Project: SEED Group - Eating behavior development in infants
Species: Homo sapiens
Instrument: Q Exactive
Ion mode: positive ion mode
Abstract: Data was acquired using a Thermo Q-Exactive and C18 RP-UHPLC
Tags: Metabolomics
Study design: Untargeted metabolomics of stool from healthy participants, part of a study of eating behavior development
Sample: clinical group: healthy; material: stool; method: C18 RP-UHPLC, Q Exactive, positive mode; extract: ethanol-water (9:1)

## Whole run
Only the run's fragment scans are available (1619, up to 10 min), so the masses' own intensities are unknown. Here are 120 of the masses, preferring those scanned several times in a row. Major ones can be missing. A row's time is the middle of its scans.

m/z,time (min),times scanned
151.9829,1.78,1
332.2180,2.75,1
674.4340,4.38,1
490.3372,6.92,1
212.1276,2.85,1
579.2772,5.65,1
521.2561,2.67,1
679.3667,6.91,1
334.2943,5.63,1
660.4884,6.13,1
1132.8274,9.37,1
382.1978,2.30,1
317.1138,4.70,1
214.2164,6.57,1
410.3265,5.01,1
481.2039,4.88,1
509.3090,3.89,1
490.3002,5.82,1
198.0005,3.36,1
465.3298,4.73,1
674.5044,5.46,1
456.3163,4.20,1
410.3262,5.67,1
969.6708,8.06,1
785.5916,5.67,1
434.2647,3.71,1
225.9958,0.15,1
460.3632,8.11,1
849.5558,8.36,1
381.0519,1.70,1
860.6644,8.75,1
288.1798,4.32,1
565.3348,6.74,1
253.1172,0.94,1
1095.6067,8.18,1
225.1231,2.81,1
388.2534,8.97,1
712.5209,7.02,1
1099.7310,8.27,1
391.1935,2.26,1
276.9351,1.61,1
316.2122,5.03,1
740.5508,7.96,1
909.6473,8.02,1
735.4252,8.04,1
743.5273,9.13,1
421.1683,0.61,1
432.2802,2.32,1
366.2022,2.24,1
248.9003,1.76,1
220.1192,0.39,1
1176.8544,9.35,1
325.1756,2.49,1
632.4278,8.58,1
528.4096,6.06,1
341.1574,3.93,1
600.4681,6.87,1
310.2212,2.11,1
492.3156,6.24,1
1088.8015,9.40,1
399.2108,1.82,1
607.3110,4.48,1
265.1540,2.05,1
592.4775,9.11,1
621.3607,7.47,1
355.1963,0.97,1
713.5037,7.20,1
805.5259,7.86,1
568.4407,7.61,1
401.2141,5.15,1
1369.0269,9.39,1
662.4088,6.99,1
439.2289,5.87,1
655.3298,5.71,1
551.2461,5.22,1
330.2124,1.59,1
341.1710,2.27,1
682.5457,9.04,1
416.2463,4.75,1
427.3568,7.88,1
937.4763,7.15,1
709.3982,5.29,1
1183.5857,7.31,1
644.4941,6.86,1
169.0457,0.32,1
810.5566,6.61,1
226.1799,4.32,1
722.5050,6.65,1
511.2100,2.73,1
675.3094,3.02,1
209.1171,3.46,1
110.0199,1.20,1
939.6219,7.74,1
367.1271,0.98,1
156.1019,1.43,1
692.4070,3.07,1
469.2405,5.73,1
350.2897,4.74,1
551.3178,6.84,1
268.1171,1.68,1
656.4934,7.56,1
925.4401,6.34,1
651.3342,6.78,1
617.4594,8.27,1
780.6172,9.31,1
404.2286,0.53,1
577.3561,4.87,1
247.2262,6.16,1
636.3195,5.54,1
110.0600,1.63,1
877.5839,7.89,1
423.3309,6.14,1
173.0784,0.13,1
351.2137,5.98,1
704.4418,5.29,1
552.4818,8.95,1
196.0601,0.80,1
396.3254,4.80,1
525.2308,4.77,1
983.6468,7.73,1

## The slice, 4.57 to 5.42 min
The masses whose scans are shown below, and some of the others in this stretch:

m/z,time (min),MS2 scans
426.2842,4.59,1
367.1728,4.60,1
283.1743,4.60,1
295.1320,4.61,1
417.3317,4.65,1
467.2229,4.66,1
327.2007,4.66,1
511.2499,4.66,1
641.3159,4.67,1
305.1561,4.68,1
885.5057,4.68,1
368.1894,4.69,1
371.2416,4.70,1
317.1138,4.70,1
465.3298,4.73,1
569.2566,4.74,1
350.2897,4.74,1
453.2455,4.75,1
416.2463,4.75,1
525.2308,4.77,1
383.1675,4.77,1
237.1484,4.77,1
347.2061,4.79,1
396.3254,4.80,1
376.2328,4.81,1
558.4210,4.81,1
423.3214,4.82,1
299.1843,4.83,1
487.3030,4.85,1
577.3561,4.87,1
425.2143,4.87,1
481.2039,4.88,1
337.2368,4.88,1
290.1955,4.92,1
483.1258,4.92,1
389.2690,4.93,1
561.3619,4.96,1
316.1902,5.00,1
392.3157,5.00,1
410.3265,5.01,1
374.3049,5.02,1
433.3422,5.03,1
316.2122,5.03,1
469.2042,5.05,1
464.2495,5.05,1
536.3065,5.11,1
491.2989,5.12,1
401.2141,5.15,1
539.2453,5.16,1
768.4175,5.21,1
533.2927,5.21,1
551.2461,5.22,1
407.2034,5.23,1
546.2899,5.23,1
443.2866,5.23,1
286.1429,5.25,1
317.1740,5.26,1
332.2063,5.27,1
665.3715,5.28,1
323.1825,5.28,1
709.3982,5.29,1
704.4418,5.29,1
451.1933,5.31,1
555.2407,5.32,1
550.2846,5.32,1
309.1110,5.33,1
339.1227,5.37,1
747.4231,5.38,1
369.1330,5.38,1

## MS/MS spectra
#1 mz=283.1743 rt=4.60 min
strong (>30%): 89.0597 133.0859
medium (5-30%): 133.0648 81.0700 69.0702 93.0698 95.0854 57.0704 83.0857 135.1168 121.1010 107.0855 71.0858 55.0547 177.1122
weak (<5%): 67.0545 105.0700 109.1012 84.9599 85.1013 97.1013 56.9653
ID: Likely Hexaethylene glycol, OCCOCCOCCOCCOCCOCCO (C12H26O7, [M+H]+).
Possible structures for C12H26O7 [M+H]+ (probability): Hexaethylene glycol, OCCOCCOCCOCCOCCOCCO (0.79); something else (0.21)
Annotated peaks: 55.0547 = C4H7+; 57.0704 = C4H9+; 67.0545 = C5H7+; 69.0702 = C5H9+; 71.0858 = C5H11+; 81.0700 = C6H9+; 83.0857 = C6H11+; 85.1013 = C6H13+; 89.0597 = C4H9O2+; 93.0698 = C7H9+; 95.0854 = C7H11+; 97.1013 = C7H13+; 105.0700 = C8H9+; 107.0855 = C8H11+; 109.1012 = C8H13+; 121.1010 = C9H13+; 133.0648 = C9H9O+; 135.1168 = C10H15+; 177.1122 = C8H17O4+

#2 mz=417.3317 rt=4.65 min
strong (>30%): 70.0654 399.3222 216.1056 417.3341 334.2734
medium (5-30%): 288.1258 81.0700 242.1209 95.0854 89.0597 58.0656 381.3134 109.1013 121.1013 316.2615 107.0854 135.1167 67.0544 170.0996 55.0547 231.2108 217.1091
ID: Neutral losses: H2O to 399.3222. Low-mass fragments fit 135.1167 C10H15+, 121.1013 C9H13+, 109.1013 C8H13+, 107.0854 C8H11+, 95.0854 C7H11+, 89.0597 C4H9O2+, 81.0700 C6H9+, 70.0654 C4H8N+, 67.0544 C5H7+, 58.0656 C3H8N+, 55.0547 C4H7+. Often a marker: 89.0597 (polyethylene glycol unit), 70.0654 (proline immonium); isomers are possible.

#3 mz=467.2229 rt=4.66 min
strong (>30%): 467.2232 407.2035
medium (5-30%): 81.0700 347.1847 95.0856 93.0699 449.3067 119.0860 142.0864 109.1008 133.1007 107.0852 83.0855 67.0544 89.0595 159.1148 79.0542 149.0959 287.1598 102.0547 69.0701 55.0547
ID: Neutral losses: C2H4O2 to 407.2035, C6H12O6 to 287.1598. Low-mass fragments fit 142.0864 C7H12NO2+, 119.0860 C9H11+, 109.1008 C8H13+, 107.0852 C8H11+, 102.0547 C4H8NO2+, 95.0856 C7H11+, 93.0699 C7H9+, 89.0595 C4H9O2+, 83.0855 C6H11+, 81.0700 C6H9+, 79.0542 C6H7+, 69.0701 C5H9+, 67.0544 C5H7+, 55.0547 C4H7+. Often a marker: 89.0595 (polyethylene glycol unit); isomers are possible.

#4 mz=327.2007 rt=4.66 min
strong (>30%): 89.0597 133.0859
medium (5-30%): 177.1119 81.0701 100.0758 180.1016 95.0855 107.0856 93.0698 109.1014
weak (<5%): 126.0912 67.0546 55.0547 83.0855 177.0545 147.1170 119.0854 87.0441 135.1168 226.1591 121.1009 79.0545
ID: [M+H]+ of C14H30O8; best candidate, uncertain: heptaethylene glycol, OCCOCCOCCOCCOCCOCCOCCO.
Possible structures for C14H30O8 [M+H]+ (probability): heptaethylene glycol, OCCOCCOCCOCCOCCOCCOCCO (0.69); something else (0.31)
Annotated peaks: 55.0547 = C4H7+; 67.0546 = C5H7+; 81.0701 = C6H9+; 83.0855 = C6H11+; 89.0597 = C4H9O2+; 93.0698 = C7H9+; 95.0855 = C7H11+; 107.0856 = C8H11+; 109.1014 = C8H13+; 177.1119 = C8H17O4+

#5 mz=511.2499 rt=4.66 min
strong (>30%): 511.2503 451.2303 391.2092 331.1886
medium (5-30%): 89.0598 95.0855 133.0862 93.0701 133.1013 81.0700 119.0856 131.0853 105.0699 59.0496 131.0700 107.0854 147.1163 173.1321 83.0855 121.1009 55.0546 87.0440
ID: C24H40NaO10+; most likely C24H40O10 as [M+Na]+. No structure assigned. A better scan would help confirm this.
Annotated peaks: 55.0546 = C4H7+; 59.0496 = C3H7O+; 81.0700 = C6H9+; 83.0855 = C6H11+; 87.0440 = C4H7O2+; 89.0598 = C4H9O2+; 93.0701 = C7H9+; 95.0855 = C7H11+; 105.0699 = C8H9+; 107.0854 = C8H11+; 119.0856 = C9H11+; 121.1009 = C9H13+; 131.0700 = C6H11O3+; 131.0853 = C10H11+; 147.1163 = C11H15+; 173.1321 = C13H17+; 331.1886 = C18H28NaO4+; 451.2303 = C22H36NaO8+ (C2H4O2 lost); 511.2503 = precursor

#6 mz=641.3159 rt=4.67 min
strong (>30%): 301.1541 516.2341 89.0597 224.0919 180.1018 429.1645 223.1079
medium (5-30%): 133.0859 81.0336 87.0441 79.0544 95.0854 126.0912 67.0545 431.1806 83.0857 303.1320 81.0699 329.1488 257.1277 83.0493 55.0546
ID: Low-mass fragments fit 95.0854 C7H11+, 89.0597 C4H9O2+, 87.0441 C4H7O2+, 83.0857 C6H11+, 83.0493 C5H7O+, 81.0699 C6H9+, 81.0336 C5H5O+, 79.0544 C6H7+, 67.0545 C5H7+, 55.0546 C4H7+. Often a marker: 89.0597 (polyethylene glycol unit); isomers are possible.

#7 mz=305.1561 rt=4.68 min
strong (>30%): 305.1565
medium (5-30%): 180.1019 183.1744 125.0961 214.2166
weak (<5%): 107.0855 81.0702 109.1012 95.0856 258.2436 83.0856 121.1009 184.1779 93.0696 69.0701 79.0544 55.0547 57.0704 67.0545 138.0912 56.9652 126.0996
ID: Comes out with scan 1, and the two masses fit one molecule, C12H26O7, as [M+H]+ there and [M+Na]+ here. That would make the ion C12H26NaO7+.

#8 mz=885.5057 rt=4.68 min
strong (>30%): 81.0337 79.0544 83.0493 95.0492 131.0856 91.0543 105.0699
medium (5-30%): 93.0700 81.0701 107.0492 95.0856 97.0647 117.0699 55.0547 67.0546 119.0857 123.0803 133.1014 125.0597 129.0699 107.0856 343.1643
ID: Low-mass fragments fit 131.0856 C10H11+, 129.0699 C10H9+, 125.0597 C7H9O2+, 119.0857 C9H11+, 117.0699 C9H9+, 107.0856 C8H11+, 107.0492 C7H7O+, 105.0699 C8H9+, 95.0856 C7H11+, 95.0492 C6H7O+, 93.0700 C7H9+, 91.0543 C7H7+, 83.0493 C5H7O+, 81.0701 C6H9+, 81.0337 C5H5O+, 79.0544 C6H7+, 67.0546 C5H7+, 55.0547 C4H7+. Often a marker: 91.0543 (benzyl or tropylium); isomers are possible.

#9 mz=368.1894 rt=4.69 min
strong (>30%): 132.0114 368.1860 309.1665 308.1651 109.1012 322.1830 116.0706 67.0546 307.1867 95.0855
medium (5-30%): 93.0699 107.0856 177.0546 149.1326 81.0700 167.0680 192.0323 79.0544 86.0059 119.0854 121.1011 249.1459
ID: Neutral losses: CH2O2 to 322.1830. Low-mass fragments fit 149.1326 C11H17+, 121.1011 C9H13+, 119.0854 C9H11+, 116.0706 C5H10NO2+, 109.1012 C8H13+, 107.0856 C8H11+, 95.0855 C7H11+, 93.0699 C7H9+, 81.0700 C6H9+, 79.0544 C6H7+, 67.0546 C5H7+.

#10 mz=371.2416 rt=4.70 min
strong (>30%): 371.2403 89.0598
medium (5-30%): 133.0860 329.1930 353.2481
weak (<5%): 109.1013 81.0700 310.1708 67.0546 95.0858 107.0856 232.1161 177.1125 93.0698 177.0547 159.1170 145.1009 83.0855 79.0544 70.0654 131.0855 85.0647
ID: Low-mass fragments fit 159.1170 C12H15+, 145.1009 C11H13+, 131.0855 C10H11+, 109.1013 C8H13+, 107.0856 C8H11+, 95.0858 C7H11+, 93.0698 C7H9+, 89.0598 C4H9O2+, 83.0855 C6H11+, 81.0700 C6H9+, 79.0544 C6H7+, 70.0654 C4H8N+, 67.0546 C5H7+. Often a marker: 89.0598 (polyethylene glycol unit); isomers are possible. Tentative formulas, best first: C20H35O6+ 0.33.

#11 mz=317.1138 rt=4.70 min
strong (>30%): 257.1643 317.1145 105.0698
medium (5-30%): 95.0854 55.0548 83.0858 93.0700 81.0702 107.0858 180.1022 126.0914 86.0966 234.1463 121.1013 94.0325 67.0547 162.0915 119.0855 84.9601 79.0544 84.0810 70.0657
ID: Low-mass fragments fit 126.0914 C7H12NO+, 121.1013 C9H13+, 119.0855 C9H11+, 107.0858 C8H11+, 105.0698 C8H9+, 95.0854 C7H11+, 93.0700 C7H9+, 86.0966 C5H12N+, 84.0810 C5H10N+, 83.0858 C6H11+, 81.0702 C6H9+, 79.0544 C6H7+, 70.0657 C4H8N+, 67.0547 C5H7+, 55.0548 C4H7+.

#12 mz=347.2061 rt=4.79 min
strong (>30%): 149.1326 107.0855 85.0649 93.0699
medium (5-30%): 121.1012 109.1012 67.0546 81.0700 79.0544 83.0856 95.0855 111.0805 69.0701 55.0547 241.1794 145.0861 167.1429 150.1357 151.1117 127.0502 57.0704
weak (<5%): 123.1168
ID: C17H31O7+; most likely C17H30O7 as [M+H]+. No structure assigned.
Annotated peaks: 55.0547 = C4H7+; 57.0704 = C4H9+; 67.0546 = C5H7+; 69.0701 = C5H9+; 79.0544 = C6H7+; 81.0700 = C6H9+; 83.0856 = C6H11+; 85.0649 = C5H9O+; 93.0699 = C7H9+; 95.0855 = C7H11+; 107.0855 = C8H11+; 109.1012 = C8H13+; 111.0805 = C7H11O+; 121.1012 = C9H13+; 123.1168 = C9H15+; 145.0861 = C7H13O3+; 149.1326 = C11H17+; 151.1117 = C10H15O+; 167.1429 = C11H19O+; 241.1794 = C14H25O3+

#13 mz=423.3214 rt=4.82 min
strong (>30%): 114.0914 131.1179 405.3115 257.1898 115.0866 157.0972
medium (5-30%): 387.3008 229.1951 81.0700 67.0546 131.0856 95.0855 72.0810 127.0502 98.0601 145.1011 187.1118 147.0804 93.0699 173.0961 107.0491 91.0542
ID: C24H43N2O4+; most likely C24H42N2O4 as [M+H]+. No structure assigned.
Annotated peaks: 67.0546 = C5H7+; 72.0810 = C4H10N+; 81.0700 = C6H9+; 91.0542 = C7H7+; 93.0699 = C7H9+; 95.0855 = C7H11+; 98.0601 = C5H8NO+; 107.0491 = C7H7O+; 114.0914 = C6H12NO+; 115.0866 = C5H11N2O+; 127.0502 = C5H7N2O2+; 131.0856 = C10H11+; 131.1179 = C6H15N2O+; 145.1011 = C11H13+; 147.0804 = C10H11O+; 157.0972 = C7H13N2O2+; 173.0961 = C12H13O+; 187.1118 = C13H15O+; 229.1951 = C17H25+; 387.3008 = C24H39N2O2+ (2 H2O lost); 405.3115 = C24H41N2O3+ (H2O lost)

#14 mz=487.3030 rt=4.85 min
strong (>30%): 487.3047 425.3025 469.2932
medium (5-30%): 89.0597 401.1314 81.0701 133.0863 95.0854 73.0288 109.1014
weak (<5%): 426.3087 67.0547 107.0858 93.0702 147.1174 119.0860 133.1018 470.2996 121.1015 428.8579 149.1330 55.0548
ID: C27H44NaO6+; most likely C27H44O6 as [M+Na]+. No structure assigned.
Annotated peaks: 55.0548 = C4H7+; 67.0547 = C5H7+; 73.0288 = C3H5O2+; 81.0701 = C6H9+; 93.0702 = C7H9+; 95.0854 = C7H11+; 107.0858 = C8H11+; 109.1014 = C8H13+; 119.0860 = C9H11+; 121.1015 = C9H13+; 147.1174 = C11H15+; 149.1330 = C11H17+; 425.3025 = C26H42NaO3+ (CH2O3 lost); 469.2932 = C27H42NaO5+ (H2O lost); 487.3047 = precursor

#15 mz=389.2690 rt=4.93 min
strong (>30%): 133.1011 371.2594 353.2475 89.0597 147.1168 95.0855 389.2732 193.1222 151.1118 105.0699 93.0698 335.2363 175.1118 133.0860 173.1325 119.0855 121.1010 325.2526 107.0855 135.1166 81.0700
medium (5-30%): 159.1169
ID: Level 3: related to the [M+H-H2O]+ ion of Deoxycholic acid, CC(CCC(=O)O)C1CCC2C3CCC4CC(O)CCC4(C)C3CC(O)C12C, with +O -H2 (+13.9793 Da). 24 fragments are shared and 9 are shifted. Ion formula C24H37O4+. The formula is firmer than the structure.
Annotated peaks: 81.0700 = C6H9+; 93.0698 = C7H9+; 95.0855 = C7H11+; 105.0699 = C8H9+; 107.0855 = C8H11+; 119.0855 = C9H11+; 121.1010 = C9H13+; 135.1166 = C10H15+; 147.1168 = C11H15+; 159.1169 = C12H15+; 173.1325 = C13H17+; 175.1118 = C12H15O+; 193.1222 = C12H17O2+; 325.2526 = C23H33O+ (CH2O2 + H2O lost); 335.2363 = C24H31O+ (3 H2O lost); 353.2475 = C24H33O2+ (2 H2O lost); 371.2594 = C24H35O3+ (H2O lost)

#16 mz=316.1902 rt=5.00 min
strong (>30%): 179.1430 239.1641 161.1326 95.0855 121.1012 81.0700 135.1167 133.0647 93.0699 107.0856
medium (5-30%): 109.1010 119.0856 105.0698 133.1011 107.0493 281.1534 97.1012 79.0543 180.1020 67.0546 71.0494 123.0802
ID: Ion formula probably C19H26NO3+.
Annotated peaks: 67.0546 = C5H7+; 71.0494 = C4H7O+; 79.0543 = C6H7+; 81.0700 = C6H9+; 93.0699 = C7H9+; 95.0855 = C7H11+; 97.1012 = C7H13+; 105.0698 = C8H9+; 107.0493 = C7H7O+; 107.0856 = C8H11+; 109.1010 = C8H13+; 119.0856 = C9H11+; 121.1012 = C9H13+; 123.0802 = C8H11O+; 133.0647 = C9H9O+; 135.1167 = C10H15+; 161.1326 = C12H17+; 179.1430 = C12H19O+; 180.1020 = C10H14NO2+; 239.1641 = C14H23O3+ (C5H3N lost); 281.1534 = C19H21O2+ (H2O + NH3 lost)

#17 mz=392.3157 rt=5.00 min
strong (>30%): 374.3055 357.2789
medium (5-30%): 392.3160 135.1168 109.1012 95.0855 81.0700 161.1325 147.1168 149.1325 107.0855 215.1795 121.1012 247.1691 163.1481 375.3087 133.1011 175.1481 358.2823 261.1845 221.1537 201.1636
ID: The ion is C24H42NO3+. Class: Steroids and steroid derivatives.
Annotated peaks: 81.0700 = C6H9+; 95.0855 = C7H11+; 107.0855 = C8H11+; 109.1012 = C8H13+; 121.1012 = C9H13+; 135.1168 = C10H15+; 147.1168 = C11H15+; 149.1325 = C11H17+; 161.1325 = C12H17+; 163.1481 = C12H19+; 175.1481 = C13H19+; 201.1636 = C15H21+; 215.1795 = C16H23+; 221.1537 = C14H21O2+; 247.1691 = C16H23O2+; 261.1845 = C17H25O2+; 357.2789 = C24H37O2+ (H2O + NH3 lost); 374.3055 = C24H40NO2+ (H2O lost); 392.3160 = precursor

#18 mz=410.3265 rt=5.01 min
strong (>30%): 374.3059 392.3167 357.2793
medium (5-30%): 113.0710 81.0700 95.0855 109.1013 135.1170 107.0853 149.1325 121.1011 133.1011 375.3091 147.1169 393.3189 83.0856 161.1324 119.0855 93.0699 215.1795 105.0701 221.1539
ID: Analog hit: rosiptor | C=C1CCC2C(CN)C(C3(C)CCC(O)CC3CO)CCC12C | [M+H]+ | delta +88.0524 | +C4H8O2. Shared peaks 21, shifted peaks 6. Formula C24H43NO4, [M+H]+. Treat the relationship as a lead only.
Annotated peaks: 81.0700 = C6H9+; 83.0856 = C6H11+; 93.0699 = C7H9+; 95.0855 = C7H11+; 105.0701 = C8H9+; 107.0853 = C8H11+; 109.1013 = C8H13+; 119.0855 = C9H11+; 121.1011 = C9H13+; 135.1170 = C10H15+; 147.1169 = C11H15+; 149.1325 = C11H17+; 161.1324 = C12H17+; 221.1539 = C14H21O2+; 357.2793 = C24H37O2+ (2 H2O + NH3 lost); 374.3059 = C24H40NO2+ (2 H2O lost); 392.3167 = C24H42NO3+ (H2O lost)

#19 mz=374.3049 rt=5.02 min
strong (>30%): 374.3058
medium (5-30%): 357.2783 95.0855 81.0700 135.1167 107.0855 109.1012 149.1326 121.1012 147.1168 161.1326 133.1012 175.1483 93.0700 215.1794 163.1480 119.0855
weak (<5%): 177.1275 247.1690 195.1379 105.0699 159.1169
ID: Elutes with scan 18, and together they fit one molecule, C24H43NO4, as [M+H]+ there and [M+H-2H2O]+ here. That would make the ion C24H40NO2+.
Annotated peaks: 81.0700 = C6H9+; 93.0700 = C7H9+; 95.0855 = C7H11+; 105.0699 = C8H9+; 107.0855 = C8H11+; 109.1012 = C8H13+; 119.0855 = C9H11+; 121.1012 = C9H13+; 135.1167 = C10H15+; 147.1168 = C11H15+; 149.1326 = C11H17+; 159.1169 = C12H15+; 161.1326 = C12H17+; 163.1480 = C12H19+; 175.1483 = C13H19+; 177.1275 = C12H17O+; 195.1379 = C12H19O2+; 215.1794 = C16H23+; 247.1690 = C16H23O2+; 357.2783 = C24H37O2+ (NH3 lost); 374.3058 = precursor

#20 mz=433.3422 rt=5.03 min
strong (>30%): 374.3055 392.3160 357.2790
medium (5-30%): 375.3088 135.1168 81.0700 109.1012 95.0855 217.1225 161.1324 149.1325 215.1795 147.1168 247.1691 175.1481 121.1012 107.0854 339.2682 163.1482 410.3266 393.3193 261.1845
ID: The ion is C26H45N2O3+. This ion alone may not settle the call.
Annotated peaks: 81.0700 = C6H9+; 95.0855 = C7H11+; 107.0854 = C8H11+; 109.1012 = C8H13+; 121.1012 = C9H13+; 135.1168 = C10H15+; 147.1168 = C11H15+; 149.1325 = C11H17+; 161.1324 = C12H17+; 163.1482 = C12H19+; 175.1481 = C13H19+; 215.1795 = C16H23+; 217.1225 = C14H17O2+; 247.1691 = C16H23O2+; 261.1845 = C17H25O2+; 339.2682 = C24H35O+; 357.2790 = C24H37O2+ (C2H8N2O lost); 374.3055 = C24H40NO2+ (C2H5NO lost); 392.3160 = C24H42NO3+ (C2H3N lost)

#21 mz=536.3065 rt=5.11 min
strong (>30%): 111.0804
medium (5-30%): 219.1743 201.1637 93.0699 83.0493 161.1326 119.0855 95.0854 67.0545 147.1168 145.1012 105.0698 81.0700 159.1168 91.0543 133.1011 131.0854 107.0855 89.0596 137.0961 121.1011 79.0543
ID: C25H46NO11+; most likely C25H42O11 as [M+NH4]+. No structure assigned.
Annotated peaks: 67.0545 = C5H7+; 79.0543 = C6H7+; 81.0700 = C6H9+; 83.0493 = C5H7O+; 89.0596 = C4H9O2+; 91.0543 = C7H7+; 93.0699 = C7H9+; 95.0854 = C7H11+; 105.0698 = C8H9+; 107.0855 = C8H11+; 111.0804 = C7H11O+; 119.0855 = C9H11+; 121.1011 = C9H13+; 131.0854 = C10H11+; 137.0961 = C9H13O+; 145.1012 = C11H13+; 147.1168 = C11H15+; 159.1168 = C12H15+; 161.1326 = C12H17+; 201.1637 = C15H21+; 219.1743 = C15H23O+

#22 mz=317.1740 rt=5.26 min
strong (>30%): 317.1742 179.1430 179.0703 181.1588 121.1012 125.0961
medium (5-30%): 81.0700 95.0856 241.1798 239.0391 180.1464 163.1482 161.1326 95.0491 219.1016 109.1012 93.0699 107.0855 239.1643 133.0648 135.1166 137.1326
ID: The ion is C19H25O4+.
Annotated peaks: 81.0700 = C6H9+; 93.0699 = C7H9+; 95.0491 = C6H7O+; 95.0856 = C7H11+; 107.0855 = C8H11+; 109.1012 = C8H13+; 121.1012 = C9H13+; 125.0961 = C8H13O+; 133.0648 = C9H9O+; 135.1166 = C10H15+; 137.1326 = C10H17+; 161.1326 = C12H17+; 163.1482 = C12H19+; 179.0703 = C10H11O3+; 179.1430 = C12H19O+; 181.1588 = C12H21O+; 219.1016 = C13H15O3+ (C6H10O lost); 317.1742 = precursor

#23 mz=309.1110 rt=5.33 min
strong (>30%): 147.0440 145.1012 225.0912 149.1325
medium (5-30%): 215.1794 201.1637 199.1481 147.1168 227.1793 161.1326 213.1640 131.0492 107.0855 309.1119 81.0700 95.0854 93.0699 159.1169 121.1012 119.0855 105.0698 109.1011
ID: [M+H]+ of C19H16O4; best candidate, uncertain: Bisdemethoxycurcumin, O=C(C=Cc1ccc(O)cc1)CC(=O)C=Cc1ccc(O)cc1.
Possible structures for C19H16O4 [M+H]+ (probability): Bisdemethoxycurcumin, O=C(C=Cc1ccc(O)cc1)CC(=O)C=Cc1ccc(O)cc1 (0.58); 5-hydroxy-1,7-bis(4-hydroxyphenyl)hepta-1,4,6-trien-3-one, O=C(C=Cc1ccc(O)cc1)C=C(O)C=Cc1ccc(O)cc1 (0.21); something else (0.21)
Annotated peaks: 81.0700 = C6H9+; 93.0699 = C7H9+; 95.0854 = C7H11+; 105.0698 = C8H9+; 107.0855 = C8H11+; 119.0855 = C9H11+; 131.0492 = C9H7O+; 145.1012 = C11H13+; 147.0440 = C9H7O2+; 225.0912 = C15H13O2+ (C4H4O2 lost); 309.1119 = precursor

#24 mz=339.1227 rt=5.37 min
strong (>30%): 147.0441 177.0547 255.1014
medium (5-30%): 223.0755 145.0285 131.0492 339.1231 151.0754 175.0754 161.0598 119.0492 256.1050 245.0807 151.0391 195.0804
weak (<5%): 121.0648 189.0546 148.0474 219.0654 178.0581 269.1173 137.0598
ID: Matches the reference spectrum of Demethoxycurcumin. Formula C20H18O5, ion [M+H]+, structure c1(O)ccc(C=CC(=O)CC(=O)C=Cc2ccc(O)cc2)cc1OC. Belongs to Phenylpropanoids and polyketides > Diarylheptanoids.
Annotated peaks: 119.0492 = C8H7O+; 121.0648 = C8H9O+; 131.0492 = C9H7O+; 137.0598 = C8H9O2+; 145.0285 = C9H5O2+; 147.0441 = C9H7O2+ coumaroyl acylium; 151.0391 = C8H7O3+; 151.0754 = C9H11O2+; 161.0598 = C10H9O2+; 175.0754 = C11H11O2+; 177.0547 = C10H9O3+ feruloyl acylium; 189.0546 = C11H9O3+; 195.0804 = C14H11O+; 219.0654 = C12H11O4+; 223.0755 = C15H11O2+; 255.1014 = C16H15O3+ (C4H4O2 lost); 269.1173 = C17H17O3+ (C3H2O2 lost); 339.1231 = precursor

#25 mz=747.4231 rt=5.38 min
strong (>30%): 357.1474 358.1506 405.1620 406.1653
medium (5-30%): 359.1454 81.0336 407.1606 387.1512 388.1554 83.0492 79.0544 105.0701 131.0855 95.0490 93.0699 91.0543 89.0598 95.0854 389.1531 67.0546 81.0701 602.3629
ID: Low-mass fragments fit 131.0855 C10H11+, 105.0701 C8H9+, 95.0854 C7H11+, 93.0699 C7H9+, 91.0543 C7H7+, 89.0598 C4H9O2+, 83.0492 C5H7O+, 81.0701 C6H9+, 81.0336 C5H5O+, 79.0544 C6H7+, 67.0546 C5H7+.

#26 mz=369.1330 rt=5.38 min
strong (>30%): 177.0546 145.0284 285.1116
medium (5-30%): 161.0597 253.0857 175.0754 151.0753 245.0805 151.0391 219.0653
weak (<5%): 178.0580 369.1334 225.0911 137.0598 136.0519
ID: C21H20O6, seen as [M+H]+. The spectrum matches curcumin, COc1cc(C=CC(=O)CC(=O)C=Cc2ccc(O)c(OC)c2)ccc1O (MSI level 2). Alternative with the same formula: COc1cc(C=CC(=O)C=C(O)C=Cc2ccc(O)c(OC)c2)ccc1O. Compound class: Phenylpropanoids and polyketides > Diarylheptanoids.
Annotated peaks: 137.0598 = C8H9O2+; 145.0284 = C9H5O2+; 151.0391 = C8H7O3+; 151.0753 = C9H11O2+; 161.0597 = C10H9O2+; 175.0754 = C11H11O2+; 177.0546 = C10H9O3+; 219.0653 = C12H11O4+; 225.0911 = C15H13O2+; 245.0805 = C14H13O4+; 253.0857 = C16H13O3+; 285.1116 = C17H17O4+ (C4H4O2 lost); 369.1334 = precursor

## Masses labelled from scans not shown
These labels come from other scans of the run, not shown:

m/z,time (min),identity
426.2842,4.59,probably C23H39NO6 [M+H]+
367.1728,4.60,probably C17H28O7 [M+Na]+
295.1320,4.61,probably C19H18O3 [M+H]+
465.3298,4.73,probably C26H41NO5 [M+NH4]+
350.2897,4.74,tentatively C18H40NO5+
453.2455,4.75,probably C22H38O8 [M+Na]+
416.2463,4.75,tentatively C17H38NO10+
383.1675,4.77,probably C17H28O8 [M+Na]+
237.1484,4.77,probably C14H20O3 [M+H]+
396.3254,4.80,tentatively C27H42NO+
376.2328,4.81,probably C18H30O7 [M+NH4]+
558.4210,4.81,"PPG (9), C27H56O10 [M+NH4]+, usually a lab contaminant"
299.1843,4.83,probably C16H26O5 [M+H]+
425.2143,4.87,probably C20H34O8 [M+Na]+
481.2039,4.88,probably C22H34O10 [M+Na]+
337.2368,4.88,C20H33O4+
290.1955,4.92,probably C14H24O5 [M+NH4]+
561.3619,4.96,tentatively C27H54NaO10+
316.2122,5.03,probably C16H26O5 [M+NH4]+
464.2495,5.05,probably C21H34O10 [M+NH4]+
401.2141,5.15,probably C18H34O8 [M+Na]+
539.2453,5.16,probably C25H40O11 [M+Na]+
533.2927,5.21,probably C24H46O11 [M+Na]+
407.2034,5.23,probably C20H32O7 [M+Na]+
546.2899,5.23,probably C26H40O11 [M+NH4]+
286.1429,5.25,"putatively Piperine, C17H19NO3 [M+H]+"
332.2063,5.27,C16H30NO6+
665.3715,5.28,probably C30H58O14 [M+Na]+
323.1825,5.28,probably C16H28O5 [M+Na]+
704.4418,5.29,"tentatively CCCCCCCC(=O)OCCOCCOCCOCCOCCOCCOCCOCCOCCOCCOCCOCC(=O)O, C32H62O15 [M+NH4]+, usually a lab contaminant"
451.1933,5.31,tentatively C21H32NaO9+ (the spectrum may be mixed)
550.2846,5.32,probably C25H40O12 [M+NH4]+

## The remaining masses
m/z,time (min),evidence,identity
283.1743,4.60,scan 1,"likely Hexaethylene glycol, C12H26O7 [M+H]+, usually a lab contaminant"
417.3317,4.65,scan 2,no label
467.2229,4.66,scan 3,no label
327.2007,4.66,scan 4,"tentatively heptaethylene glycol, C14H30O8 [M+H]+, usually a lab contaminant"
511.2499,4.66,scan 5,probably C24H40O10 [M+Na]+
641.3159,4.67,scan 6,no label
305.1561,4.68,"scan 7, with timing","probably [M+Na]+ of the molecule that gives 283.1743 (likely Hexaethylene glycol), usually a lab contaminant"
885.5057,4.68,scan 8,no label
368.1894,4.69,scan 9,no label
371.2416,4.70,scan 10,no label
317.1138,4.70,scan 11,no label
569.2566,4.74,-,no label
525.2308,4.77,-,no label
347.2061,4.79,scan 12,probably C17H30O7 [M+H]+
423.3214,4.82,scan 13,probably C24H42N2O4 [M+H]+
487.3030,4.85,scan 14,probably C27H44O6 [M+Na]+
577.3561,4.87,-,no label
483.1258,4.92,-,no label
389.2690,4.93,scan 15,C24H37O4+
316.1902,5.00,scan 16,tentatively C19H26NO3+
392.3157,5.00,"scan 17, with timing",probably [M+H-H2O]+ of the molecule that gives 410.3265 (C24H43NO4)
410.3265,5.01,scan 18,probably C24H43NO4 [M+H]+
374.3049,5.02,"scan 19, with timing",probably [M+H-2H2O]+ of the molecule that gives 410.3265 (C24H43NO4)
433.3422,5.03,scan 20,probably C26H45N2O3+
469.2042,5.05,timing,probably [M+Na]+ of the molecule that gives 464.2495 (C21H34O10)
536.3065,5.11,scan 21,probably C25H42O11 [M+NH4]+
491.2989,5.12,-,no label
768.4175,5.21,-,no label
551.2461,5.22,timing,probably [M+Na]+ of the molecule that gives 546.2899 (C26H40O11)
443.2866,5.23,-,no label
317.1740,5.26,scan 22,C19H25O4+
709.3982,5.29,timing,"probably [M+Na]+ of the molecule that gives 704.4418 (C32H62O15), usually a lab contaminant"
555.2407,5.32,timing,probably [M+Na]+ of the molecule that gives 550.2846 (C25H40O12)
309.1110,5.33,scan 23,"tentatively Bisdemethoxycurcumin, C19H16O4 [M+H]+"
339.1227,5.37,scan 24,"putatively Demethoxycurcumin, C20H18O5 [M+H]+"
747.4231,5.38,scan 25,no label
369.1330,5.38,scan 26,"putatively curcumin or an isomer, C21H20O6 [M+H]+"

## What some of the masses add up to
- At 4.60 min, 2 masses probably come from one molecule, likely Hexaethylene glycol (C12H26O7), usually a lab contaminant: 283.1743 [M+H]+ and 305.1561 [M+Na]+.
- At 5.01 min, 3 masses probably come from one molecule, C24H43NO4: 410.3265 [M+H]+, 392.3157 [M+H-H2O]+ and 374.3049 [M+H-2H2O]+.
- At 5.05 min, 2 masses probably come from one molecule, C21H34O10: 464.2495 [M+NH4]+ and 469.2042 [M+Na]+.
- At 5.23 min, 2 masses probably come from one molecule, C26H40O11: 546.2899 [M+NH4]+ and 551.2461 [M+Na]+.
- At 5.29 min, 2 masses probably come from one molecule, tentatively CCCCCCCC(=O)OCCOCCOCCOCCOCCOCCOCCOCCOCCOCCOCCOCC(=O)O (C32H62O15), usually a lab contaminant: 704.4418 [M+NH4]+ and 709.3982 [M+Na]+.
- At 5.32 min, 2 masses probably come from one molecule, C25H40O12: 550.2846 [M+NH4]+ and 555.2407 [M+Na]+.